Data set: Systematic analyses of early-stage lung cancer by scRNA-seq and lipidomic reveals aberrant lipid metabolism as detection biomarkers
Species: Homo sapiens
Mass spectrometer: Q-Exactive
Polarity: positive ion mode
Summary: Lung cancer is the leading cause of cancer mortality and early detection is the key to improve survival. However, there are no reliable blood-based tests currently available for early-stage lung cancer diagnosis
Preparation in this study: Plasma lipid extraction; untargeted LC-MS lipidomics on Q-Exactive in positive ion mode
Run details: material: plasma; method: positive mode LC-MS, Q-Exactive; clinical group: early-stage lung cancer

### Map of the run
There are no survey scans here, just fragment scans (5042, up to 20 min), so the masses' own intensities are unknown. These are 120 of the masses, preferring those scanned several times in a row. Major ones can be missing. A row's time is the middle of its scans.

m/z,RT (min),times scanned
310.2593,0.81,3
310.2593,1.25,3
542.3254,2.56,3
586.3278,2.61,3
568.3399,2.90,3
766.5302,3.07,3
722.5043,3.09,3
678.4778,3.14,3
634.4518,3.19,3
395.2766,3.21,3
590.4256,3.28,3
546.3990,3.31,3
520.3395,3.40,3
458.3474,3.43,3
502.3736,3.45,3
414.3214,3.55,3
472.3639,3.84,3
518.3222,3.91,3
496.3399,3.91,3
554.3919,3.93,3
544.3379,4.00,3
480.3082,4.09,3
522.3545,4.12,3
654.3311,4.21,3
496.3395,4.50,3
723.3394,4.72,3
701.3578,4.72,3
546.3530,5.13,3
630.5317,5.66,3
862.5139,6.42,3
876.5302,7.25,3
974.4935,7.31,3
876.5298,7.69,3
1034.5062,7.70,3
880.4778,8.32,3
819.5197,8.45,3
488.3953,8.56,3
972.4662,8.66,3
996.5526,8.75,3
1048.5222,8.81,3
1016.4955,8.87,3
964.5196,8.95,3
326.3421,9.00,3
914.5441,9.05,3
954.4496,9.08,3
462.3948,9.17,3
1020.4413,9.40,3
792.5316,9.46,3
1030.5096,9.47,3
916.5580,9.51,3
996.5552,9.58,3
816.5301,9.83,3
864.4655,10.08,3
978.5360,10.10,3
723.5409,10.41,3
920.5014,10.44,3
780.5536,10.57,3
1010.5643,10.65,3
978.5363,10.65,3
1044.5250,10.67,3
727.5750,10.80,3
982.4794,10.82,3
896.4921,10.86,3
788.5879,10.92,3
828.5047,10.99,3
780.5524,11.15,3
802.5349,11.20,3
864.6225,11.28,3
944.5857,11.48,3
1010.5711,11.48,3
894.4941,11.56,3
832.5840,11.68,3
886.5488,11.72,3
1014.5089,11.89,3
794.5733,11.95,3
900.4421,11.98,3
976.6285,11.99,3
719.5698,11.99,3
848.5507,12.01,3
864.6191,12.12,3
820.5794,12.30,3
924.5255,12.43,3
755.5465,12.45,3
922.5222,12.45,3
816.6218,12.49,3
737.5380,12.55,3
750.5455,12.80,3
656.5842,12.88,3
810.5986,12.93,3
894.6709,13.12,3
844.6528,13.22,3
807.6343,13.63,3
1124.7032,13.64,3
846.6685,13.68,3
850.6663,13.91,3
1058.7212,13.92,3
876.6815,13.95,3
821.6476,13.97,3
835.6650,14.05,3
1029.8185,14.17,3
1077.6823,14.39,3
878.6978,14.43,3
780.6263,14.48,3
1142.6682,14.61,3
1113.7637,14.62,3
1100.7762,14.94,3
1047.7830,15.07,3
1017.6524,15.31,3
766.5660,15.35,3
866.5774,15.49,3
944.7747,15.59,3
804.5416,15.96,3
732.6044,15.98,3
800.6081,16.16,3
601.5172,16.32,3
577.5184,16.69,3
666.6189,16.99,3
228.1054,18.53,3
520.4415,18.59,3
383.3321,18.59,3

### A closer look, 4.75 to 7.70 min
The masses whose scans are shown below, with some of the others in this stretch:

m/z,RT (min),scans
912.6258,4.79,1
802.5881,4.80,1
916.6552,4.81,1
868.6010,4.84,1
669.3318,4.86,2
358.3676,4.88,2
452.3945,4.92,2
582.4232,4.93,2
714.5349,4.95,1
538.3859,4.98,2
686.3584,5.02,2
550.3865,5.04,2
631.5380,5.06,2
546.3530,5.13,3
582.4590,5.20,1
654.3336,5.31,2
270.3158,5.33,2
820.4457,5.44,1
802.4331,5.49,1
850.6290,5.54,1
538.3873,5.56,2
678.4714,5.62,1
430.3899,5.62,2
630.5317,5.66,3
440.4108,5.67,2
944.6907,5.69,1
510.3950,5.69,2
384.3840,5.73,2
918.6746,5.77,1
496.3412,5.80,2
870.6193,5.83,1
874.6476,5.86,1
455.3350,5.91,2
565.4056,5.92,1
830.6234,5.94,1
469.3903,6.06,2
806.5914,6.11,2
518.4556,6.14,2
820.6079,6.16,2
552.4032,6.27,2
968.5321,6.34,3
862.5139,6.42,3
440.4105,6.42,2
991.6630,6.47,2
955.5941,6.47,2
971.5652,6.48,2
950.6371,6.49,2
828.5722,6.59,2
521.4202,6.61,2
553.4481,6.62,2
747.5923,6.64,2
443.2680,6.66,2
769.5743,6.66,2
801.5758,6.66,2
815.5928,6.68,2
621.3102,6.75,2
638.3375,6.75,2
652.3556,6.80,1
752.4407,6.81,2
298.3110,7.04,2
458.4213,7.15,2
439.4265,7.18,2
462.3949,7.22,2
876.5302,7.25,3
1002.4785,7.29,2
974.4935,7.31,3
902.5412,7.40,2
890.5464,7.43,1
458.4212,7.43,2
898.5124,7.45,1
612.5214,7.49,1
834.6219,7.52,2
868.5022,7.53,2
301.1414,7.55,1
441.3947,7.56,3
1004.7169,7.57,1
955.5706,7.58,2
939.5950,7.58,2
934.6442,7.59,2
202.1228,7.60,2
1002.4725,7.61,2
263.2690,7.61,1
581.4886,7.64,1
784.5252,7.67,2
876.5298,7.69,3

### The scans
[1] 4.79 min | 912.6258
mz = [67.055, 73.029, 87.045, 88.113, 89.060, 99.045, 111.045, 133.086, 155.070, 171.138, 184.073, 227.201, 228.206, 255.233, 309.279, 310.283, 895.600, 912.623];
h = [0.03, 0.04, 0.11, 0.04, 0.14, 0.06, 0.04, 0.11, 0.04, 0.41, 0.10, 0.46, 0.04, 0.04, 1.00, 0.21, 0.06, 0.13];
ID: Ion C46H90NO16+, likely [M+NH4]+ of C46H86O16; structure open.
Possible structures for C46H86O16 [M+NH4]+ (probability):
  CCCCCCCCC=CCCCCCCCC(=O)OCCOCCOCCOCCOCCOCCOCCOCCOCCOCCOCCOC(=O)CCCCC(=O)O (in silico) 16%
  other 84%
Peak formulas, by exact mass:
  912.623 = precursor
  895.600 = C46H87O16+ (loss of NH3)
  309.279 = C20H37O2+
  255.233 = C16H31O2+
  227.201 = C14H27O2+
  171.138 = C10H19O2+
  133.086 = C6H13O3+
  111.045 = C6H7O2+
  99.045 = C5H7O2+
  89.060 = C4H9O2+
  87.045 = C4H7O2+

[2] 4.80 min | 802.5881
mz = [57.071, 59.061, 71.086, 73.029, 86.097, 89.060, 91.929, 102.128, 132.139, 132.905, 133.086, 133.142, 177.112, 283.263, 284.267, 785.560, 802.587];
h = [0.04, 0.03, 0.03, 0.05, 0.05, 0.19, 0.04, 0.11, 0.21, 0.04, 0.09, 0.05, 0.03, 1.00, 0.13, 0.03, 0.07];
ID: Ion formula C40H84NO14+; adduct and structure open. Class: Fatty Acyls.
Peak formulas, by exact mass:
  802.587 = precursor
  283.263 = C18H35O2+
  133.086 = C6H13O3+
  89.060 = C4H9O2+
  73.029 = C3H5O2+

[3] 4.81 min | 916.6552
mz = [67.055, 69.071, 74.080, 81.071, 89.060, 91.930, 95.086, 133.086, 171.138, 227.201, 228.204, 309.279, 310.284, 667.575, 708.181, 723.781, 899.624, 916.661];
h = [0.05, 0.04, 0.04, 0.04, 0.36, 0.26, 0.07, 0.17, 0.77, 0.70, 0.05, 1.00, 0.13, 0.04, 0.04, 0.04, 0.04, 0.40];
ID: Ion formula probably C46H94NO16+. The call may need more than this one scan.
Possible structures for C46H90O16 [M+NH4]+ (probability):
  CCCCCCCCCCCCCCCCCC(=O)OCCOCCOCCOCCOCCOCCOCCOCCOCCOCCOCCOCCOCCOC(C)=O (in silico) 8%
  CCCCCCCCCCCCCCCCCC(=O)OCCOCCOCCOCCOCCOCCOCCOCCOCCOCCOCCOCCOCCC(=O)OC 4%
  other 88%
Peak formulas, by exact mass:
  916.661 = precursor
  309.279 = C20H37O2+
  227.201 = C14H27O2+
  171.138 = C10H19O2+
  133.086 = C6H13O3+
  95.086 = C7H11+
  89.060 = C4H9O2+
  67.055 = C5H7+

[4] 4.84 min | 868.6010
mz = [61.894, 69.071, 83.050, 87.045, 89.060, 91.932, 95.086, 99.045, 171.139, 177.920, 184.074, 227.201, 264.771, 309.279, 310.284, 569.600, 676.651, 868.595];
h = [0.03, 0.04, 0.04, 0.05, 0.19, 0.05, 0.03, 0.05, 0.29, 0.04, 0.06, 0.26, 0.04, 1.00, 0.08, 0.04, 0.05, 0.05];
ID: Ion formula probably C44H86NO15+.
Possible structures for C44H82O15 [M+NH4]+ (probability):
  CCCCCCCCC=CCCCCCCCC(=O)OCCOCCOCCOCCOCCOCCOCCOCCOCCOCCOC(=O)CCCCC(=O)O (in silico) 17%
  other 83%
Peak formulas, by exact mass:
  868.595 = precursor
  309.279 = C20H37O2+
  227.201 = C14H27O2+
  171.139 = C10H19O2+
  99.045 = C5H7O2+
  89.060 = C4H9O2+
  87.045 = C4H7O2+
  69.071 = C5H9+

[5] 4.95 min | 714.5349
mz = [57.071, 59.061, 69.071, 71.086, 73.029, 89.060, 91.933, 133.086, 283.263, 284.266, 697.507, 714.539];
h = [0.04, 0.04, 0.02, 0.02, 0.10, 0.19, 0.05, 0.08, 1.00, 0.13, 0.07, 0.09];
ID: [M+NH4]+ of C36H72O12; probably CCCCCCCCCCCCCCCC(=O)OCCOCCOCCOCCOCCOCCOCCOCCOCCOCCO or a near isomer. Class: Fatty Acyls.
Peak formulas, by exact mass:
  714.539 = precursor
  283.263 = C18H35O2+
  133.086 = C6H13O3+
  89.060 = C4H9O2+
  73.029 = C3H5O2+
  57.071 = C4H9+

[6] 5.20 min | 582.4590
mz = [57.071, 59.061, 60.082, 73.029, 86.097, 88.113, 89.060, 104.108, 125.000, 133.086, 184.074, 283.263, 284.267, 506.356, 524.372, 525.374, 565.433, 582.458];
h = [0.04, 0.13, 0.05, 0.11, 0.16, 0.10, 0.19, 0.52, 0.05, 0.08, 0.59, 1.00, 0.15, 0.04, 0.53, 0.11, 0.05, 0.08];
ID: By mass alone: 104.108 C5H14NO+, 89.060 C4H9O2+, 88.113 C5H14N+, 86.097 C5H12N+, 73.029 C3H5O2+, 59.061 C2H7N2+.

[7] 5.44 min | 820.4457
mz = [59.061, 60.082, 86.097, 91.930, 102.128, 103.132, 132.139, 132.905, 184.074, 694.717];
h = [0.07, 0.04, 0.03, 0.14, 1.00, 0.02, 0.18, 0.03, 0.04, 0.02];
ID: By mass alone: 132.139 C7H18NO+, 102.128 C6H16N+, 59.061 C2H7N2+.

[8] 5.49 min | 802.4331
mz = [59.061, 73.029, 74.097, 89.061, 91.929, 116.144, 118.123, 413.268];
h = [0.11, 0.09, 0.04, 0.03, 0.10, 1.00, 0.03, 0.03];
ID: By mass alone: 116.144 C7H18N+, 73.029 C3H5O2+, 59.061 C2H7N2+.

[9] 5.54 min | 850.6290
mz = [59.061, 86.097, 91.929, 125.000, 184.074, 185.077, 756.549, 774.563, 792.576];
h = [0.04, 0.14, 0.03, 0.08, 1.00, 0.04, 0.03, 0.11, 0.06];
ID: Ion formula C49H89NO8P+; adduct and structure open. Class: Glycerophospholipids.
Peak formulas, by exact mass:
  774.563 = C46H79O7P+•
  184.074 = C5H15NO4P+
  125.000 = C2H6O4P+
  86.097 = C5H12N+

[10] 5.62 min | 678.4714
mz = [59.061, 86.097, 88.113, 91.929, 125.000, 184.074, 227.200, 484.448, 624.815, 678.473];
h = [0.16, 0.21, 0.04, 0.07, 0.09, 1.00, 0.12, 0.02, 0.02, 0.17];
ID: Ion formula C35H69NO9P+; adduct and structure open. Class: Glycerophospholipids.
Peak formulas, by exact mass:
  678.473 = precursor
  227.200 = C14H27O2+
  184.074 = C5H15NO4P+
  125.000 = C2H6O4P+
  88.113 = C5H14N+
  86.097 = C5H12N+

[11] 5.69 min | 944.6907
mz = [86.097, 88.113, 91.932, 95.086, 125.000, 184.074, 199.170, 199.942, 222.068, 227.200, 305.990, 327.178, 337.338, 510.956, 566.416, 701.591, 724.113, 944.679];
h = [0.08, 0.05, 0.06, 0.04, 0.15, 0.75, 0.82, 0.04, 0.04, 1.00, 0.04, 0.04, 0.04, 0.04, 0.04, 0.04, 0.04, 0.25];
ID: By mass alone: 88.113 C5H14N+, 86.097 C5H12N+.

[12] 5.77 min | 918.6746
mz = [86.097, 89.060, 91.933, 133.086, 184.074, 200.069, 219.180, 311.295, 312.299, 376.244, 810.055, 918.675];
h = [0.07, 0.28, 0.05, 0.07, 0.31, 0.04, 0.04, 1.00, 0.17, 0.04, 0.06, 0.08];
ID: By mass alone: 89.060 C4H9O2+, 86.097 C5H12N+.

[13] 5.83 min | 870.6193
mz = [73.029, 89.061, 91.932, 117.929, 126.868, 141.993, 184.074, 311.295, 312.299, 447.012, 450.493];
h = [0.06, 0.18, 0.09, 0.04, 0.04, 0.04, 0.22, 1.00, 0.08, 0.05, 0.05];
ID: Ion formula probably C48H89NO10P+.
Peak formulas, by exact mass:
  311.295 = C20H39O2+
  184.074 = C5H15NO4P+
  73.029 = C3H5O2+

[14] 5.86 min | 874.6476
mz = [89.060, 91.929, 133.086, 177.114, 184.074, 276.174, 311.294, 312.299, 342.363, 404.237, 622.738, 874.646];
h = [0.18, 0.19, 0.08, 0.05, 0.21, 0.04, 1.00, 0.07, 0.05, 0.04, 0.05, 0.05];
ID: Ion C44H92NO15+, likely [M+NH4]+ of C44H88O15; structure open.
Possible structures for C44H88O15 [M+NH4]+ (probability):
  CCCCCCCCCCCCCCCCCC(=O)OCCOCCOCCOCCOCCOCCOCCOCCOCCOCCOCCOCCOCCO (in silico) 22%
  other 78%
Peak formulas, by exact mass:
  874.646 = precursor
  311.294 = C20H39O2+
  177.114 = C8H17O4+
  133.086 = C6H13O3+
  89.060 = C4H9O2+

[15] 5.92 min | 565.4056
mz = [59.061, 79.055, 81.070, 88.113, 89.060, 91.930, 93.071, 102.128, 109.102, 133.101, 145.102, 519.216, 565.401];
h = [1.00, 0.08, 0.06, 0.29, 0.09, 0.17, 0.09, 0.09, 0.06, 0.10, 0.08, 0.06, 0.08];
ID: By mass alone: 145.102 C11H13+, 133.101 C10H13+, 109.102 C8H13+, 102.128 C6H16N+, 93.071 C7H9+, 89.060 C4H9O2+, 88.113 C5H14N+, 81.070 C6H9+, 79.055 C6H7+, 59.061 C2H7N2+. Ranked ion formulas (unconfirmed): C28H57N2O9+, score 0.14.

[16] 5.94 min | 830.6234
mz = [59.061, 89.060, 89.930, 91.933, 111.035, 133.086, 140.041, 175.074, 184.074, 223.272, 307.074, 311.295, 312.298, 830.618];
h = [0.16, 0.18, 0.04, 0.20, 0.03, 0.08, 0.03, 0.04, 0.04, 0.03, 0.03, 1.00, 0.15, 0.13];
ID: Ion formula probably C42H88NO14+. A better scan would help confirm this.
Possible structures for C42H84O14 [M+NH4]+ (probability):
  CCCCCCCCCCCCCCCCCC(=O)OCCOCCOCCOCCOCCOCCOCCOCCOCCOCCOCCOCCO 41%
  other 59%
Peak formulas, by exact mass:
  830.618 = precursor
  311.295 = C20H39O2+
  133.086 = C6H13O3+
  89.060 = C4H9O2+

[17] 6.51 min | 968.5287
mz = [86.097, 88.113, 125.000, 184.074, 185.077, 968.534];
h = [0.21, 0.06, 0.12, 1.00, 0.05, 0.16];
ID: By mass alone: 88.113 C5H14N+, 86.097 C5H12N+.

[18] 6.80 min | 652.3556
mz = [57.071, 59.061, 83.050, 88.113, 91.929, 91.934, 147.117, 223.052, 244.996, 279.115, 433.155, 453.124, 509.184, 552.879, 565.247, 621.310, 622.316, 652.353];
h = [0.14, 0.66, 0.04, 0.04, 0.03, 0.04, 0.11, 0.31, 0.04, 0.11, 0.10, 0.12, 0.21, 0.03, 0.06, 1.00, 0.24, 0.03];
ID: Formula C36H42FN9O2 ([M+H]+), rings plus double bonds: 20. No structure assigned.
Peak formulas, by exact mass:
  652.353 = precursor
  621.310 = C35H38FN8O2+ (loss of CH5N)
  565.247 = C31H30FN8O2+ (loss of C5H13N)
  509.184 = C27H22FN8O2+
  453.124 = C23H14FN8O2+
  279.115 = C17H15N2O2+
  223.052 = C13H7N2O2+
  147.117 = C11H15+
  88.113 = C5H14N+
  83.050 = C5H7O+
  59.061 = C2H7N2+
  57.071 = C4H9+

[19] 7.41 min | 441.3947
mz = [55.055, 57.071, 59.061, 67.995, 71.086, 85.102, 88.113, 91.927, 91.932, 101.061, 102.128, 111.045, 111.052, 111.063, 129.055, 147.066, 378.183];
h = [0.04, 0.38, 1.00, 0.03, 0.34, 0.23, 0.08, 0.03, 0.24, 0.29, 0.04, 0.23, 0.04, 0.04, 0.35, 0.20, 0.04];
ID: Ion C27H53O4+, likely [M+H]+ of C27H52O4; structure open. Class: Fatty Acyls.
Possible structures for C27H52O4 [M+H]+ (probability):
  CCCCCCCCCCCCCOC(=O)CCCCC(=O)OCCCCCCCC (in silico) 14%
  other 86%
Peak formulas, by exact mass:
  147.066 = C6H11O4+
  129.055 = C6H9O3+
  111.045 = C6H7O2+
  101.061 = C5H9O2+
  85.102 = C6H13+
  71.086 = C5H11+
  57.071 = C4H9+
  55.055 = C4H7+

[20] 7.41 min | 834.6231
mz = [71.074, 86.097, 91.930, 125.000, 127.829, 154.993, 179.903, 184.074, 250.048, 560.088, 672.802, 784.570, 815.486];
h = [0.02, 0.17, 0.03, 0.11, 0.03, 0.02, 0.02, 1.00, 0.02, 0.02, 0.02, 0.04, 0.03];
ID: Ion C45H89NO10P+, likely [M+H]+ of C45H88NO10P; structure open. Class: Glycerophospholipids.
Peak formulas, by exact mass:
  184.074 = C5H15NO4P+
  125.000 = C2H6O4P+
  86.097 = C5H12N+

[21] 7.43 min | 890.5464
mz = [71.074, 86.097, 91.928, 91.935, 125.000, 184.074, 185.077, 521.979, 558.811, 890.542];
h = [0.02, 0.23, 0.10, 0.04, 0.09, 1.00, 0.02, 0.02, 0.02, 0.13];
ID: Ion formula probably C47H82NNaO11P+. Another ion of the same compound would help confirm this.
Peak formulas, by exact mass:
  86.097 = C5H12N+

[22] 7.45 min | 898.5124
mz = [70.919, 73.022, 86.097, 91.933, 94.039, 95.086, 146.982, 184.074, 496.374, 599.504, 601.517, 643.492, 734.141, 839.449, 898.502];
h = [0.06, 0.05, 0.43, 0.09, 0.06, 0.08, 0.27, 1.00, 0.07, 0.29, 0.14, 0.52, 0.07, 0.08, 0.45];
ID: By mass alone: 95.086 C7H11+, 86.097 C5H12N+.

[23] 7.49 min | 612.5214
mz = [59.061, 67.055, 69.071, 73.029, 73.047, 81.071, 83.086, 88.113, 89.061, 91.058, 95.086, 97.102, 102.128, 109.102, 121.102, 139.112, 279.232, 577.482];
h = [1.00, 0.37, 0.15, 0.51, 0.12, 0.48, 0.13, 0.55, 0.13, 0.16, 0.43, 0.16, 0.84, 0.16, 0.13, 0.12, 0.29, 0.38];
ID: By mass alone: 121.102 C9H13+, 109.102 C8H13+, 102.128 C6H16N+, 97.102 C7H13+, 95.086 C7H11+, 89.061 C4H9O2+, 88.113 C5H14N+, 83.086 C6H11+, 81.071 C6H9+, 73.029 C3H5O2+, 69.071 C5H9+, 67.055 C5H7+, 59.061 C2H7N2+.

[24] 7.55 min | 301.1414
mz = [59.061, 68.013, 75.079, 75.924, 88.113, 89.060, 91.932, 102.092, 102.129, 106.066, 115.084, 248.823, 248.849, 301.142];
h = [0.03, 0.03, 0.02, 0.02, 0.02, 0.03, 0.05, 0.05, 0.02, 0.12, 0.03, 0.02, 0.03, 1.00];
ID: By mass alone: 106.066 C7H8N+, 102.129 C6H16N+, 102.092 C5H12NO+, 89.060 C4H9O2+, 88.113 C5H14N+, 68.013 C3H2NO+, 59.061 C2H7N2+.

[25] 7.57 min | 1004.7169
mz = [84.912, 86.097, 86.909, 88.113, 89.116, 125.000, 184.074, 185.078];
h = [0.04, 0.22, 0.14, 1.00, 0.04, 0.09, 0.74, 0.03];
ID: By mass alone: 88.113 C5H14N+, 86.097 C5H12N+.

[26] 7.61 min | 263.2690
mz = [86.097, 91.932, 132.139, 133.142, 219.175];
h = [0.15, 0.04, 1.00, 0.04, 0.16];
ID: Ion formula probably C14H35N2O2+.
Peak formulas, by exact mass:
  132.139 = C7H18NO+
  86.097 = C5H12N+

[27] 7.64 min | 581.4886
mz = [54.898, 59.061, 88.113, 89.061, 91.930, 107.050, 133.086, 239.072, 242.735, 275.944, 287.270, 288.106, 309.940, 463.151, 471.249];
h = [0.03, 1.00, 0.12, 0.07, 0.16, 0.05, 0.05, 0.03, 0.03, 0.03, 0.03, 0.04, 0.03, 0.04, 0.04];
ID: By mass alone: 89.061 C4H9O2+, 88.113 C5H14N+, 59.061 C2H7N2+. Ranked ion formulas (unconfirmed): C34H65N2O5+, score 0.30.

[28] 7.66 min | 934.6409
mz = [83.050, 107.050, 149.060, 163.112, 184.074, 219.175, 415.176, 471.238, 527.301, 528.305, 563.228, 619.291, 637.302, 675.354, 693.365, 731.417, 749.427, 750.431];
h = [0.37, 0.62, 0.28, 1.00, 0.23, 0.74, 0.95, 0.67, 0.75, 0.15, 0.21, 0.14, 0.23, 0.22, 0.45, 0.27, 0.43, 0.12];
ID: Likely CC(C)(C)c1cc(CCC(=O)OCC(CO)(COC(=O)CCc2cc(C(C)(C)C)c(O)c(C(C)(C)C)c2)COC(=O)CCc2cc(C(C)(C)C)c(O)c(C(C)(C)C)c2)cc(C(C)(C)C)c1O (C56H84O10, [M+NH4]+).
Possible structures for C56H84O10 [M+NH4]+ (probability):
  CC(C)(C)c1cc(CCC(=O)OCC(CO)(COC(=O)CCc2cc(C(C)(C)C)c(O)c(C(C)(C)C)c2)COC(=O)CCc2cc(C(C)(C)C)c(O)c(C(C)(C)C)c2)cc(C(C)(C)C)c1O 75%
  other 25%
Peak formulas, by exact mass:
  749.427 = C44H61O10+
  693.365 = C40H53O10+
  637.302 = C36H45O10+
  527.301 = C31H43O7+
  471.238 = C27H35O7+
  415.176 = C23H27O7+
  219.175 = C15H23O+
  163.112 = C11H15O+
  149.060 = C9H9O2+
  107.050 = C7H7O+ hydroxybenzyl
  83.050 = C5H7O+

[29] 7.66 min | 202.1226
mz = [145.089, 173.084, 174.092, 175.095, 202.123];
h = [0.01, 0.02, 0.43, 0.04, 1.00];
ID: [M+H]+ of C13H15NO; best candidate, uncertain: 6-ethoxy-2,4-dimethylquinoline, CCOc1ccc2nc(C)cc(C)c2c1.
Possible structures for C13H15NO [M+H]+ (probability):
  6-ethoxy-2,4-dimethylquinoline, CCOc1ccc2nc(C)cc(C)c2c1 67%
  other 33%
Peak formulas, by exact mass:
  202.123 = precursor
  174.092 = C11H12NO+ (loss of C2H4)

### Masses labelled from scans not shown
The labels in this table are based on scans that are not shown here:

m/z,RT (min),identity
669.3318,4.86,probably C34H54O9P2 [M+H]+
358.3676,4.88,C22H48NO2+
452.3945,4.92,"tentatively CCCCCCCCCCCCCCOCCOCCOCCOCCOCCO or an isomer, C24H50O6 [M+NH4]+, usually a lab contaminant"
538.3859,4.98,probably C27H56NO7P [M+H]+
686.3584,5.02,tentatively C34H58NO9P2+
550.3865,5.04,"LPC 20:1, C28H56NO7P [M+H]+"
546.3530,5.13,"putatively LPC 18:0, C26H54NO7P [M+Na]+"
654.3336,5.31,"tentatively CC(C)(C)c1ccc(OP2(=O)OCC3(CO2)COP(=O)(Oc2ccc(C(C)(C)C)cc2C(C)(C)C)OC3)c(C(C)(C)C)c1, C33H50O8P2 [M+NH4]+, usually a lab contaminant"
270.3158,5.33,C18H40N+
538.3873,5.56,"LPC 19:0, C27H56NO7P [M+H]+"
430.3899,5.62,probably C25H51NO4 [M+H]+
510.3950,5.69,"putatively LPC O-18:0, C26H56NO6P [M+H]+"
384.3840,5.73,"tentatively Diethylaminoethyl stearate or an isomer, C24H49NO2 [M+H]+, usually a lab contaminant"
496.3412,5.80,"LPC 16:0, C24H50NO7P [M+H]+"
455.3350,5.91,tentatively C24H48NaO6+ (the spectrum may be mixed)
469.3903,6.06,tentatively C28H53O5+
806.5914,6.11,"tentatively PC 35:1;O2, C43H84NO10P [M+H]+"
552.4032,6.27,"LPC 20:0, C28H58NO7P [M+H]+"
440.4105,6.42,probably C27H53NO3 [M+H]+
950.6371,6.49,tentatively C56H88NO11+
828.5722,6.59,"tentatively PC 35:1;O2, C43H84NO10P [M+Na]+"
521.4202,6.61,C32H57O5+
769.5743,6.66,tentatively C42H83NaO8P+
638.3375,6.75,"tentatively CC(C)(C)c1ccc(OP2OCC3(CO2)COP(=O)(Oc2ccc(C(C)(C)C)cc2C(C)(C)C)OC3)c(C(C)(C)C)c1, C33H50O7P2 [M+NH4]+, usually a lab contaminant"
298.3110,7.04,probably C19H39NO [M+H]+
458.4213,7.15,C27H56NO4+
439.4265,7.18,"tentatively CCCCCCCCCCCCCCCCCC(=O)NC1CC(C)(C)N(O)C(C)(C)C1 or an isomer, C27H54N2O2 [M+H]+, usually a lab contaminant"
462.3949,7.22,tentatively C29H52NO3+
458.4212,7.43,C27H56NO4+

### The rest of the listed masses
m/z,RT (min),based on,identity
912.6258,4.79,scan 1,probably C46H86O16 [M+NH4]+
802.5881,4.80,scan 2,C40H84NO14+
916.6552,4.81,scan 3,tentatively C46H94NO16+
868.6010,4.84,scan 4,tentatively C44H86NO15+
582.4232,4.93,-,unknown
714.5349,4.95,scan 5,"likely CCCCCCCCCCCCCCCC(=O)OCCOCCOCCOCCOCCOCCOCCOCCOCCOCCO or an isomer, C36H72O12 [M+NH4]+, usually a lab contaminant"
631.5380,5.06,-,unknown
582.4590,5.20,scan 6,unknown
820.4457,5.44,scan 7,unknown
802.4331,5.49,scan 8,unknown
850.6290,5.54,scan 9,C49H89NO8P+
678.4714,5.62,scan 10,C35H69NO9P+
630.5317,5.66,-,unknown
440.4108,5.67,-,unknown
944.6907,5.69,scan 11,unknown
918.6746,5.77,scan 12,unknown
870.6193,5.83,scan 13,tentatively C48H89NO10P+
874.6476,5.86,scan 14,probably C44H88O15 [M+NH4]+
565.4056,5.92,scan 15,unknown
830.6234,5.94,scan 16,tentatively C42H88NO14+
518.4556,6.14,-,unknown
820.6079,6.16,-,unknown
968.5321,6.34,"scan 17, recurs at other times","unknown (perhaps background, or a peak's tail)"
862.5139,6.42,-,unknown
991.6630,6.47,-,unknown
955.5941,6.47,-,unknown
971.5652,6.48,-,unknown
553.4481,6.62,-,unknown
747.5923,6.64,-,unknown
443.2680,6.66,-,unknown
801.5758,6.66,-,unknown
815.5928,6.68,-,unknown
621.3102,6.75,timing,"probably [M+H]+ of the molecule that gives 638.3375 (C33H50O7P2), usually a lab contaminant"
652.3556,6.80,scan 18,probably C36H42FN9O2 [M+H]+
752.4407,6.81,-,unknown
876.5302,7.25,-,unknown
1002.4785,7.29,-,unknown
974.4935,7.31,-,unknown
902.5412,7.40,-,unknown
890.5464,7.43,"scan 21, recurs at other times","tentatively C47H82NNaO11P+ (perhaps background, or a peak's tail)"
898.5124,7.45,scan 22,unknown
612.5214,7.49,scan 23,unknown
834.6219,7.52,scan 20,probably C45H88NO10P [M+H]+
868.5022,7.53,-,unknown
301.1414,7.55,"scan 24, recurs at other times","unknown (perhaps background, or a peak's tail)"
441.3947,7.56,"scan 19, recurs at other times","probably C27H52O4 [M+H]+ (perhaps background, or a peak's tail)"
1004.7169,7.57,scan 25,unknown
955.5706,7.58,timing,"probably [M+K]+ of the molecule that gives 934.6442 (C56H84O10), usually a lab contaminant"
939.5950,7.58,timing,"probably [M+Na]+ of the molecule that gives 934.6442 (C56H84O10), usually a lab contaminant"
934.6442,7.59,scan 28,"likely CC(C)(C)c1cc(CCC(=O)OCC(CO)(COC(=O)CCc2cc(C(C)(C)C)c(O)c(C(C)(C)C)c2)COC(=O)CCc2cc(C(C)(C)C)c(O)c(C(C)(C)C)c2)cc(C(C)(C)C)c1O, C56H84O10 [M+NH4]+, usually a lab contaminant"
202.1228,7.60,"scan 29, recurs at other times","tentatively 6-ethoxy-2,4-dimethylquinoline, C13H15NO [M+H]+ (perhaps background, or a peak's tail)"
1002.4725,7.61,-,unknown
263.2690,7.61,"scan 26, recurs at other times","tentatively C14H35N2O2+ (perhaps background, or a peak's tail)"
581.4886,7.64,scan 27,unknown
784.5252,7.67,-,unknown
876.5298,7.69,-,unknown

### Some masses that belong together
- At 6.75 min, 2 masses probably come from one molecule, tentatively CC(C)(C)c1ccc(OP2OCC3(CO2)COP(=O)(Oc2ccc(C(C)(C)C)cc2C(C)(C)C)OC3)c(C(C)(C)C)c1 (C33H50O7P2), usually a lab contaminant: 638.3375 [M+NH4]+ and 621.3102 [M+H]+.
- At 7.59 min, 3 masses probably come from one molecule, likely CC(C)(C)c1cc(CCC(=O)OCC(CO)(COC(=O)CCc2cc(C(C)(C)C)c(O)c(C(C)(C)C)c2)COC(=O)CCc2cc(C(C)(C)C)c(O)c(C(C)(C)C)c2)cc(C(C)(C)C)c1O (C56H84O10), usually a lab contaminant: 934.6442 [M+NH4]+, 939.5950 [M+Na]+ and 955.5706 [M+K]+.